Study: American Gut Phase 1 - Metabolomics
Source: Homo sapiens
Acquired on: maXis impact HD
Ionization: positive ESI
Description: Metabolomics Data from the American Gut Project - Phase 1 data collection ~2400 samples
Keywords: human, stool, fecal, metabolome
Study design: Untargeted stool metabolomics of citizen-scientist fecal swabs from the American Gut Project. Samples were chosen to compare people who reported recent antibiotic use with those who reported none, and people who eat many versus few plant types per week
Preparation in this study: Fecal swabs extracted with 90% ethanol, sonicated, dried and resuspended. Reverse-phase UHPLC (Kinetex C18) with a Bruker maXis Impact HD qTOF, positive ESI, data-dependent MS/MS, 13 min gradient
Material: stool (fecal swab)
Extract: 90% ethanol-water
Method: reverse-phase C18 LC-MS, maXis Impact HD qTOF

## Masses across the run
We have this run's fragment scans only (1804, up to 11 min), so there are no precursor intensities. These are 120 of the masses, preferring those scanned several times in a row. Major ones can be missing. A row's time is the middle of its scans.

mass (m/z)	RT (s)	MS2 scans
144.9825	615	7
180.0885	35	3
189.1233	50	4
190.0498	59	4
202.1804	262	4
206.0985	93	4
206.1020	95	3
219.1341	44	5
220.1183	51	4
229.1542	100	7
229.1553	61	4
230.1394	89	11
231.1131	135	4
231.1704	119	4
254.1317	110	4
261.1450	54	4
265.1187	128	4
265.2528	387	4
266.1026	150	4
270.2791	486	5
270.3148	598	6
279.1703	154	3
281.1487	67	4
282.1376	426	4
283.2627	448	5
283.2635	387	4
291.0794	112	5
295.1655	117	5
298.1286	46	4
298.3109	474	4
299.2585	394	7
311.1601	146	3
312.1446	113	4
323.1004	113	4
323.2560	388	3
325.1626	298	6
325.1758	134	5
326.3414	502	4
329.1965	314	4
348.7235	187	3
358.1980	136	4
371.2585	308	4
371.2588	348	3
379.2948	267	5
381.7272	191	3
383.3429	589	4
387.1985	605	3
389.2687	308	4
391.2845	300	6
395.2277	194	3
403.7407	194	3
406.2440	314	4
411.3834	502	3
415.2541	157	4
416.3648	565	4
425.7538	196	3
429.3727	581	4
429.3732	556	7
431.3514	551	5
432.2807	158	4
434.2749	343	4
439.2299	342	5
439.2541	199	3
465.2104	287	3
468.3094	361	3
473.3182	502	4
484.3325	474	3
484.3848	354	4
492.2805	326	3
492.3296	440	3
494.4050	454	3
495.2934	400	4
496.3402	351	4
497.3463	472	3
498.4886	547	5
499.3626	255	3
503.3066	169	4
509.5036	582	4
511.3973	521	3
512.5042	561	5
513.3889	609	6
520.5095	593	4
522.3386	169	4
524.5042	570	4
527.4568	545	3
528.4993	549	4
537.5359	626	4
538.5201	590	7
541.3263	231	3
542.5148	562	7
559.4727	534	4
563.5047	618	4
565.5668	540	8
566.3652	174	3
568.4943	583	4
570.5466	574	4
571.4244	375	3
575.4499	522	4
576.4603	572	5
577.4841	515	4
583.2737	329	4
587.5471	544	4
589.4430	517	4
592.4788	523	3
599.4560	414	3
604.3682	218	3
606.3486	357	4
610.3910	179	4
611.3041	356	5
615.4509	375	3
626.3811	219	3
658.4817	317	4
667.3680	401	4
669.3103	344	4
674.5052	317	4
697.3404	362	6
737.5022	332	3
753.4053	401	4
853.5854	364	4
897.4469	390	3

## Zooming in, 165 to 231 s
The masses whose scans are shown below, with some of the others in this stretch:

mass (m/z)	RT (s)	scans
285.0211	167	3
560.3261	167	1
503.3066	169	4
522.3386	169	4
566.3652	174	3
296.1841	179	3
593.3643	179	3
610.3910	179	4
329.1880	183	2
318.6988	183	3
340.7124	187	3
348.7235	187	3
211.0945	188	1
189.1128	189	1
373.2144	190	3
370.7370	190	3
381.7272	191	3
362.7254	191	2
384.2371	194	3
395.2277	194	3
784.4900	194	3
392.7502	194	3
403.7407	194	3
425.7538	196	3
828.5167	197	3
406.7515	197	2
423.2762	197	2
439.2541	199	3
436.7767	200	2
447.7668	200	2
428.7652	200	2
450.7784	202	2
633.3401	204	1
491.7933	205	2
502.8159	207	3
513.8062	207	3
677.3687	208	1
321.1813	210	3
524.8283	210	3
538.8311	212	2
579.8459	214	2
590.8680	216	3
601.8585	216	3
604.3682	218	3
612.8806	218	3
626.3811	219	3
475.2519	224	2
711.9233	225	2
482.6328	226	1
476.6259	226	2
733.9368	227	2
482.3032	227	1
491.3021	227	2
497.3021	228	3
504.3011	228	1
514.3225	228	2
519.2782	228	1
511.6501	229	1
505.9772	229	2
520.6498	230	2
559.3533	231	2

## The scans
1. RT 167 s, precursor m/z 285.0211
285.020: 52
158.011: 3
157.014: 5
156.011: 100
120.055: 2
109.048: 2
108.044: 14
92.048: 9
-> [M+H]+ of C10H9ClN4O2S: Sulfachloropyridazine, Nc1ccc(S(=O)(=O)Nc2ccc(Cl)nn2)cc1. Confidence 0.91.
Peak formulas, by exact mass: 285.020 precursor; 156.011 C6H6NO2S+ (piece *S(=O)(=O)c1ccc(N)cc1); 108.044 C6H6NO+
Possible structures for C10H9ClN4O2S [M+H]+ (probability): Sulfachloropyridazine, Nc1ccc(S(=O)(=O)Nc2ccc(Cl)nn2)cc1, p=0.91; Sulfaclozine, Nc1ccc(S(=O)(=O)Nc2cncc(Cl)n2)cc1, p=0.04; something else, p=0.05

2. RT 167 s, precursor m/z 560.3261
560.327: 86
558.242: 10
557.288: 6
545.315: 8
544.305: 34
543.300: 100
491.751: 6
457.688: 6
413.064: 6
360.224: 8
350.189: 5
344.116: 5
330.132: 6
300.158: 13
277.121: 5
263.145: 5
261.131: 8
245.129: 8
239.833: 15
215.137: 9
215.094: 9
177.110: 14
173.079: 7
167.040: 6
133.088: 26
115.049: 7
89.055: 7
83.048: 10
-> Composition C24H50NO13+; not identified further. This scan alone may not settle the call. Confidence 0.93.
Peak formulas, by exact mass: 560.327 precursor; 543.300 C24H47O13+ loss of NH3; 344.116 C11H22NO11+; 300.158 C18H22NO3+; 277.121 C19H17O2+; 173.079 C8H13O4+

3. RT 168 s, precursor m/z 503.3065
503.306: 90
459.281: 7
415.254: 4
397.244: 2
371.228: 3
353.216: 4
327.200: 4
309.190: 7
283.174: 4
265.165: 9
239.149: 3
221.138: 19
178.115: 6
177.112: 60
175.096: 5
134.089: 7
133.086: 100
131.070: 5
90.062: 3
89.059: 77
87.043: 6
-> Putatively undecaethylene glycol (C22H46O12, [M+H]+): C(COCCOCCO)OCCOCCOCCOCCOCCOCCOCCOCCO. Class: Organic oxygen compounds / Organooxygen compounds.
Peak formulas, by exact mass: 503.306 precursor; 459.281 C20H43O11+ loss of C2H4O; 327.200 C14H31O8+ (piece *OCCOCCOCCOCCOCCOCCOCCO); 283.174 C12H27O7+ (piece *OCCOCCOCCOCCOCCOCCO); 265.165 C12H25O6+ (piece *CCOCCOCCOCCOCCOCCO); 239.149 C10H23O6+ (piece *OCCOCCOCCOCCOCCO); 221.138 C10H21O5+ (piece *CCOCCOCCOCCOCCO); 177.112 C8H17O4+ (piece *CCOCCOCCOCCO); 175.096 C8H15O4+; 133.086 C6H13O3+ (piece *CCOCCOCCO); 131.070 C6H11O3+; 89.059 C4H9O2+ (piece *CCOCCO); 87.043 C4H7O2+

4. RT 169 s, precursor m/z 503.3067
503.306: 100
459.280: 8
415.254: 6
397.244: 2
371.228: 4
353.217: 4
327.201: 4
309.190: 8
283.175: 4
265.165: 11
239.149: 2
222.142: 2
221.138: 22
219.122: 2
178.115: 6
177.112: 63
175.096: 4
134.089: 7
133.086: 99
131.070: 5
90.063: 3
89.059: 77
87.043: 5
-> undecaethylene glycol, C22H46O12, [M+H]+, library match (level 2). SMILES OCCOCCOCCOCCOCCOCCOCCOCCOCCOCCOCCO. (Organic oxygen compounds > Organooxygen compounds).
Peak formulas, by exact mass: 503.306 precursor; 327.201 C14H31O8+ (piece *OCCOCCOCCOCCOCCOCCOCCO); 283.175 C12H27O7+ (piece *OCCOCCOCCOCCOCCOCCO); 265.165 C12H25O6+ (piece *CCOCCOCCOCCOCCOCCO); 239.149 C10H23O6+ (piece *OCCOCCOCCOCCOCCO); 221.138 C10H21O5+ (piece *CCOCCOCCOCCOCCO); 177.112 C8H17O4+ (piece *CCOCCOCCOCCO); 175.096 C8H15O4+; 133.086 C6H13O3+ (piece *CCOCCOCCO); 131.070 C6H11O3+; 89.059 C4H9O2+ (piece *CCOCCO); 87.043 C4H7O2+

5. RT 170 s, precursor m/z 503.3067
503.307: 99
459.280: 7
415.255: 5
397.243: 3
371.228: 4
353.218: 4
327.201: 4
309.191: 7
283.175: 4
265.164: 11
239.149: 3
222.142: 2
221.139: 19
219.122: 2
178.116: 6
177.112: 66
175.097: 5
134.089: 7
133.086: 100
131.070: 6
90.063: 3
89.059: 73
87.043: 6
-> Level 2: undecaethylene glycol | C22H46O12 | [M+H]+ | C(COCCOCCO)OCCOCCOCCOCCOCCOCCOCCOCCO. (Organooxygen compounds).
Peak formulas, by exact mass: 503.307 precursor; 327.201 C14H31O8+ (piece *OCCOCCOCCOCCOCCOCCOCCO); 283.175 C12H27O7+ (piece *OCCOCCOCCOCCOCCOCCO); 265.164 C12H25O6+ (piece *CCOCCOCCOCCOCCOCCO); 239.149 C10H23O6+ (piece *OCCOCCOCCOCCOCCO); 221.139 C10H21O5+ (piece *CCOCCOCCOCCOCCO); 177.112 C8H17O4+ (piece *CCOCCOCCOCCO); 175.097 C8H15O4+; 133.086 C6H13O3+ (piece *CCOCCOCCO); 131.070 C6H11O3+; 89.059 C4H9O2+ (piece *CCOCCO); 87.043 C4H7O2+

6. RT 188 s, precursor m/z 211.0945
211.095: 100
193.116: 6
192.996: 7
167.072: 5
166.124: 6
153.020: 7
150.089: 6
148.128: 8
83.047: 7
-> Composition C9H16NaO4+; not identified further. This ion alone may not settle the call.

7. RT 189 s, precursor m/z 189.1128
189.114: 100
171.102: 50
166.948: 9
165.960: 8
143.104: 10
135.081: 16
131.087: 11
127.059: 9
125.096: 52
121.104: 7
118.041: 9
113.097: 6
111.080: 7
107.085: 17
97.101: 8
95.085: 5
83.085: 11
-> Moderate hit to Azelaic acid, O=C(O)CCCCCCCC(=O)O; C9H16O4 as [M+H]+. The formula is firmer than the structure. (Fatty Acyls).
Peak formulas, by exact mass: 189.114 precursor; 171.102 C9H15O3+ loss of H2O; 135.081 C9H11O+ loss of 3 H2O; 125.096 C8H13O+ loss of CH2O2 + H2O; 107.085 C8H11+; 97.101 C7H13+ loss of C2H4O4; 83.085 C6H11+

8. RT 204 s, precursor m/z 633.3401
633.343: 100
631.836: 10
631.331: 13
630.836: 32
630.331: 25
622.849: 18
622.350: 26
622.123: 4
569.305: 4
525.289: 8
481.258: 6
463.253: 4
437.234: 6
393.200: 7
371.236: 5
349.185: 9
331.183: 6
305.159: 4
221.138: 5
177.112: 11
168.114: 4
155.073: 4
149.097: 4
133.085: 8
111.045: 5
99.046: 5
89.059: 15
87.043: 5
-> Fragments with one fitting formula: 111.045 C6H7O2+, 89.059 C4H9O2+, 87.043 C4H7O2+. Often a marker: 89.059 (polyethylene glycol unit); isomers are possible.

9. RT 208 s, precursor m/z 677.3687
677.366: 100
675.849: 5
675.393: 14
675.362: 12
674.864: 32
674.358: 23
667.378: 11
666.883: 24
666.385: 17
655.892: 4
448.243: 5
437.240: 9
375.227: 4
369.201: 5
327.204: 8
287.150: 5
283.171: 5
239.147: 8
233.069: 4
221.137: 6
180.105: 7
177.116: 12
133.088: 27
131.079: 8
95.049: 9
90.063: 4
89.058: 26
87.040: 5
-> Fragments with one fitting formula: 95.049 C6H7O+.

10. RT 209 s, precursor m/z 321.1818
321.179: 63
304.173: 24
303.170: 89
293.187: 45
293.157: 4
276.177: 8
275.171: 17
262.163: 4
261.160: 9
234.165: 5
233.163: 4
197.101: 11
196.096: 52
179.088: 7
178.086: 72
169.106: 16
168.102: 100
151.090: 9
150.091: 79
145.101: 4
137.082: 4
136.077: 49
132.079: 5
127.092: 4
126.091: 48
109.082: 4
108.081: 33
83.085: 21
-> Likely formula C17H24N2O4 ([M+H]+, ion C17H25N2O4+). Confidence 0.90.
Peak formulas, by exact mass: 321.179 precursor; 303.170 C17H23N2O3+ loss of H2O; 293.187 C16H25N2O3+ loss of CO; 261.160 C15H21N2O2+ loss of C2H4O2; 233.163 C14H21N2O+ loss of C3H4O3; 196.096 C10H14NO3+; 178.086 C10H12NO2+; 168.102 C9H14NO2+; 150.091 C9H12NO+; 126.091 C7H12NO+; 108.081 C7H10N+; 83.085 C6H11+

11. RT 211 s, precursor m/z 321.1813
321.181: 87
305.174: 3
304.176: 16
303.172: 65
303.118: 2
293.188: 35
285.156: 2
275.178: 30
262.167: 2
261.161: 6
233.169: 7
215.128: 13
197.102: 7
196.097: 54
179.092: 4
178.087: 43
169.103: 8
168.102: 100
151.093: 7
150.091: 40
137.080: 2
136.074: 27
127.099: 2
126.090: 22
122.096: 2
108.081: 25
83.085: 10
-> Likely formula C17H24N2O4 ([M+H]+, ion C17H25N2O4+). Confidence 0.90.
Peak formulas, by exact mass: 321.181 precursor; 261.161 C15H21N2O2+ loss of C2H4O2; 215.128 C11H19O4+; 196.097 C10H14NO3+; 178.087 C10H12NO2+; 168.102 C9H14NO2+; 150.091 C9H12NO+; 108.081 C7H10N+; 83.085 C6H11+

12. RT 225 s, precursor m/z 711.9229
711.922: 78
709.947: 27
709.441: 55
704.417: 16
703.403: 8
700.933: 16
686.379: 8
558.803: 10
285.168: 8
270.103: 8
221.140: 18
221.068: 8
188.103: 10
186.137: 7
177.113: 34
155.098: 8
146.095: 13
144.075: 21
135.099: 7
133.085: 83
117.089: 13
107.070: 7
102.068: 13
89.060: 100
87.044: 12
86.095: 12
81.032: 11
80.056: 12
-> Fragments with one fitting formula: 107.070 C4H11O3+, 89.060 C4H9O2+, 87.044 C4H7O2+. Often a marker: 89.060 (polyethylene glycol unit); isomers are possible.

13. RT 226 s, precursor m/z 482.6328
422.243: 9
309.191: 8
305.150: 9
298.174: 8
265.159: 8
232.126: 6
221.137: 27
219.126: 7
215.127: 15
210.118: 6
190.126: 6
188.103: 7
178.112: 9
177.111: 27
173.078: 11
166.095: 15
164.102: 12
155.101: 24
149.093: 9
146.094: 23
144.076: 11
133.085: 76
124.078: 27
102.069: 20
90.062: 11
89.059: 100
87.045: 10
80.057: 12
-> Fragments with one fitting formula: 144.076 C5H10N3O2+, 89.059 C4H9O2+. Often a marker: 89.059 (polyethylene glycol unit); isomers are possible.

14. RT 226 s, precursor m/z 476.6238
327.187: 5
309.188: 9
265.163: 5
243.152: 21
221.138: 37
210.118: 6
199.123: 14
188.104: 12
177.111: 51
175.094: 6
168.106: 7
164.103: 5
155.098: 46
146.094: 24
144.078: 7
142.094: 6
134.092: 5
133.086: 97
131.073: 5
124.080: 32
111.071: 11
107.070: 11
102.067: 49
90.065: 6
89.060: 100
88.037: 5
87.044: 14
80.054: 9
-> Fragments with one fitting formula: 107.070 C4H11O3+, 89.060 C4H9O2+, 87.044 C4H7O2+. Often a marker: 89.060 (polyethylene glycol unit); isomers are possible.

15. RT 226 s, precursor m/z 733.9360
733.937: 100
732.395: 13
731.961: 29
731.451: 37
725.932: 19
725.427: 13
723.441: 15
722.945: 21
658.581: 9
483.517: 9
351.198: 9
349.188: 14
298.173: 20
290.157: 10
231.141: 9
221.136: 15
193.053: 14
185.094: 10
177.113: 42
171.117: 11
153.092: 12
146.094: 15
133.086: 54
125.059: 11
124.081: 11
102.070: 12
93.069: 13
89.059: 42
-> Fragments with one fitting formula: 171.117 C13H15+, 93.069 C7H9+, 89.059 C4H9O2+. Often a marker: 89.059 (polyethylene glycol unit); isomers are possible.

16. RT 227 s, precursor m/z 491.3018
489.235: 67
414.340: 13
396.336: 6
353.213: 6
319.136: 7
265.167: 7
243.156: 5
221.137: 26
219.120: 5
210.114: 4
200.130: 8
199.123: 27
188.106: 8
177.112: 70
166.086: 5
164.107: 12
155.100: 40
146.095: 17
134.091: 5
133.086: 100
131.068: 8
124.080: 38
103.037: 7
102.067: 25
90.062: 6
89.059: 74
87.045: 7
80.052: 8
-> Ion formula probably C28H43O7+. This ion alone may not settle the call. Confidence 0.63.
Peak formulas, by exact mass: 87.045 C4H7O2+

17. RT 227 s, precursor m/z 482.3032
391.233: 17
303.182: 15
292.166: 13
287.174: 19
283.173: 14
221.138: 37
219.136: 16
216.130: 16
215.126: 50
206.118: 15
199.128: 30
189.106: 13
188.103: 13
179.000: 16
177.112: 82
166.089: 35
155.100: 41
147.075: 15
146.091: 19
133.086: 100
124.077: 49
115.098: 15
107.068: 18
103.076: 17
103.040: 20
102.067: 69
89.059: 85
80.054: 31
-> Fragments with one fitting formula: 146.091 C5H12N3O2+, 103.076 C5H11O2+, 103.040 C4H7O3+, 89.059 C4H9O2+. Often a marker: 89.059 (polyethylene glycol unit); isomers are possible.

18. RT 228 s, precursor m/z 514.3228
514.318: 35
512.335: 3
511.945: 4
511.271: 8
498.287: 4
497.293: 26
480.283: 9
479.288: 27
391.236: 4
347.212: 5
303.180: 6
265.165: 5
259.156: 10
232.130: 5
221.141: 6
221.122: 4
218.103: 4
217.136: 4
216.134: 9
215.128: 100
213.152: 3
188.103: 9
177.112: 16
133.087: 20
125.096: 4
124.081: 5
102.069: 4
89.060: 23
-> Likely formula C23H44O11 ([M+NH4]+, ion C23H48NO11+). Confidence 0.92.
Peak formulas, by exact mass: 514.318 precursor; 497.293 C23H45O11+ loss of NH3; 265.165 C12H25O6+; 215.128 C11H19O4+; 177.112 C8H17O4+; 125.096 C8H13O+; 89.060 C4H9O2+
Possible structures for C23H44O11 [M+NH4]+ (probability): O=C(O)CCCCCCCC(=O)OCCOCCOCCOCCOCCOCCOCCO (in silico), p=0.20; something else, p=0.80

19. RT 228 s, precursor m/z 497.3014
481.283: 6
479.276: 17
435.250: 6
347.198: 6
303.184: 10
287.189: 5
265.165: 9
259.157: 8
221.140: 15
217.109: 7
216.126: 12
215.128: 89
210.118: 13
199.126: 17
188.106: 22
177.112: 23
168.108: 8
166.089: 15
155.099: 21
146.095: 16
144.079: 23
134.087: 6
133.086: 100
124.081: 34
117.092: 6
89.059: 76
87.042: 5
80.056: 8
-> Fragments with one fitting formula: 117.092 C6H13O2+, 89.059 C4H9O2+. Often a marker: 89.059 (polyethylene glycol unit); isomers are possible.

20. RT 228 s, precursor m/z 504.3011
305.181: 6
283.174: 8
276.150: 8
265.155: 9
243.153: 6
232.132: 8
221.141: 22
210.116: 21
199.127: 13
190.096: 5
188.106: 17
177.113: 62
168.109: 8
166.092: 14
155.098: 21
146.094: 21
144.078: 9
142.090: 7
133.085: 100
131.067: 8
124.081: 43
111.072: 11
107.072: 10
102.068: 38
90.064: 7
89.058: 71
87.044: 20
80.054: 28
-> Ion formula probably C21H46NO12+. This scan alone may not settle the call. Confidence 0.80.
Peak formulas, by exact mass: 283.174 C12H27O7+; 232.132 C14H18NO2+; 221.141 C13H19NO2+•; 188.106 C12H14NO+; 177.113 C8H17O4+; 133.085 C6H13O3+; 87.044 C4H7O2+

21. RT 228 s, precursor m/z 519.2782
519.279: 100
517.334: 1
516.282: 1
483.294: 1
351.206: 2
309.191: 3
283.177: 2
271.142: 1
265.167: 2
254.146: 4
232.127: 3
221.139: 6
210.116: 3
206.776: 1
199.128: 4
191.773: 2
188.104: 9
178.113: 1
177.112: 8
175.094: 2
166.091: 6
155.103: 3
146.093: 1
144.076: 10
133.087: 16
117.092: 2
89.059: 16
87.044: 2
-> Comes out with scan 18, and the two masses fit one molecule, C23H44O11, as [M+NH4]+ there and [M+Na]+ here. From this scan alone: Ion formula probably C25H43O11+. This scan alone may not settle the call. Confidence 0.89.
Peak formulas, by exact mass: 519.279 precursor; 309.191 C14H29O7+; 221.139 C10H21O5+; 177.112 C8H17O4+; 133.087 C6H13O3+; 89.059 C4H9O2+; 87.044 C4H7O2+
Possible structures for C25H42O11 [M+H]+ (probability): O=Cc1ccc(OCCOCCOCCOCCOCCOCCOCCOCCOCCO)cc1, p=0.17; something else, p=0.83

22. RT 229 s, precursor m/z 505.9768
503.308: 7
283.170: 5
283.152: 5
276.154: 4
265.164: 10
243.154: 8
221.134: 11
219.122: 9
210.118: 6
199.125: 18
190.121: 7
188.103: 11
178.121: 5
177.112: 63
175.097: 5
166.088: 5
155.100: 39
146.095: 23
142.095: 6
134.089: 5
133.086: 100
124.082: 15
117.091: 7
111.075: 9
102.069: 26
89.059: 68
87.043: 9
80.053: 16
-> Fragments with one fitting formula: 133.086 C6H13O3+, 89.059 C4H9O2+, 87.043 C4H7O2+. Often a marker: 133.086 (polyethylene glycol unit), 89.059 (polyethylene glycol unit); isomers are possible.

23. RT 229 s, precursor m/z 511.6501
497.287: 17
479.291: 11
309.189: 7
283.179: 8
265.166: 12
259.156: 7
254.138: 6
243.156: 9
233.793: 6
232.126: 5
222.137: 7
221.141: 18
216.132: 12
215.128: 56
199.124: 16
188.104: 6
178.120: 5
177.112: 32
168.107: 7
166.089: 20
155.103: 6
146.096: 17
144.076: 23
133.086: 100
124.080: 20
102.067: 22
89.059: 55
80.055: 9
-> Fragments with one fitting formula: 146.096 C10H12N+, 133.086 C6H13O3+, 89.059 C4H9O2+. Often a marker: 133.086 (polyethylene glycol unit), 89.059 (polyethylene glycol unit); isomers are possible.

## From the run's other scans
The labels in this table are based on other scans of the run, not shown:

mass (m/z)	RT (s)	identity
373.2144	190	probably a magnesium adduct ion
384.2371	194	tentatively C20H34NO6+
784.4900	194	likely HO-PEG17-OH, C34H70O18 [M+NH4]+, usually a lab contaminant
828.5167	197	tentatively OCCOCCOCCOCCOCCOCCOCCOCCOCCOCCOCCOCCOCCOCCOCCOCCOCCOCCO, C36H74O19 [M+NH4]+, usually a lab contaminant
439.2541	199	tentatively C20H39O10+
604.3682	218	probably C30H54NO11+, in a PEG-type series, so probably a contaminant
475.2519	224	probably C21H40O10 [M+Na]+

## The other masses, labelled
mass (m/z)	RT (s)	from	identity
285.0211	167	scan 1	Sulfachloropyridazine, C10H9ClN4O2S [M+H]+, often an added standard
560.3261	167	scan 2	probably C24H50NO13+, in a PEG-type series, so probably a contaminant
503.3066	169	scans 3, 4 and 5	putatively undecaethylene glycol, C22H46O12 [M+H]+, usually a lab contaminant
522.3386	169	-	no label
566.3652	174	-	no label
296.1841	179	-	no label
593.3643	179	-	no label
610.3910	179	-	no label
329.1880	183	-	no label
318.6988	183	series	likely a PEG-type polymer or detergent, in a series 44.026 Da apart in neutral mass
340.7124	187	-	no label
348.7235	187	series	likely a PEG-type polymer or detergent, in a series 44.026 Da apart in neutral mass
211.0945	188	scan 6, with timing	probably [M+Na]+ of the molecule that gives 189.1128 (tentatively Azelaic acid or an isomer)
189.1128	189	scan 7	tentatively Azelaic acid or an isomer, C9H16O4 [M+H]+
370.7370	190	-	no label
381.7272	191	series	likely a PEG-type polymer or detergent, in a series 44.026 Da apart in neutral mass
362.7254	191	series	likely a PEG-type polymer or detergent, in a series 44.026 Da apart in neutral mass
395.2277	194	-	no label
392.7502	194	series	likely a PEG-type polymer or detergent, in a series 44.026 Da apart in neutral mass
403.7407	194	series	likely a PEG-type polymer or detergent, in a series 44.026 Da apart in neutral mass
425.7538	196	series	likely a PEG-type polymer or detergent, in a series 44.026 Da apart in neutral mass
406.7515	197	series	likely a PEG-type polymer or detergent, in a series 44.026 Da apart in neutral mass
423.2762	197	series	likely a PEG-type polymer or detergent, in a series 44.026 Da apart in neutral mass
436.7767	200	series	likely a PEG-type polymer or detergent, in a series 44.026 Da apart in neutral mass
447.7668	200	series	likely a PEG-type polymer or detergent, in a series 44.026 Da apart in neutral mass
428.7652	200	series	likely a PEG-type polymer or detergent, in a series 44.026 Da apart in neutral mass
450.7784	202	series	likely a PEG-type polymer or detergent, in a series 44.026 Da apart in neutral mass
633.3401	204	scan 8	no label
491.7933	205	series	likely a PEG-type polymer or detergent, in a series 44.026 Da apart in neutral mass
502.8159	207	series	likely a PEG-type polymer or detergent, in a series 44.026 Da apart in neutral mass
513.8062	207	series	likely a PEG-type polymer or detergent, in a series 44.026 Da apart in neutral mass
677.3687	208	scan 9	no label
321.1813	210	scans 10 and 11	probably C17H24N2O4 [M+H]+
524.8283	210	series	likely a PEG-type polymer or detergent, in a series 44.026 Da apart in neutral mass
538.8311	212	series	likely a PEG-type polymer or detergent, in a series 44.026 Da apart in neutral mass
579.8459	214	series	likely a PEG-type polymer or detergent, in a series 44.026 Da apart in neutral mass
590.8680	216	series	likely a PEG-type polymer or detergent, in a series 44.026 Da apart in neutral mass
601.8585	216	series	likely a PEG-type polymer or detergent, in a series 44.026 Da apart in neutral mass
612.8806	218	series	likely a PEG-type polymer or detergent, in a series 44.026 Da apart in neutral mass
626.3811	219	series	likely a PEG-type polymer or detergent, in a series 44.026 Da apart in neutral mass
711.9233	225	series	likely a PEG-type polymer or detergent, in a series 44.026 Da apart in neutral mass
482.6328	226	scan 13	no label
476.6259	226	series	likely a PEG-type polymer or detergent, in a series 44.026 Da apart in neutral mass
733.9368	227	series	likely a PEG-type polymer or detergent, in a series 44.026 Da apart in neutral mass
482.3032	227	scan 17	no label
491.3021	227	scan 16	tentatively C28H43O7+, in a PEG-type series, so probably a contaminant
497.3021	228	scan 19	no label
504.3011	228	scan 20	tentatively C21H46NO12+
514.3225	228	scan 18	probably C23H44O11 [M+NH4]+
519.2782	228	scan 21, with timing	tentatively C25H43O11+, though it may just be [M+Na]+ of the molecule that gives 514.3225 (C23H44O11)
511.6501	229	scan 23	no label
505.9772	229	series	likely a PEG-type polymer or detergent, in a series 44.026 Da apart in neutral mass
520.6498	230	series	likely a PEG-type polymer or detergent, in a series 44.026 Da apart in neutral mass
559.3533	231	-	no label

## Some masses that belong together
- At 189 s, 2 masses probably come from one molecule, tentatively Azelaic acid or an isomer (C9H16O4): 189.1128 [M+H]+ and 211.0945 [M+Na]+.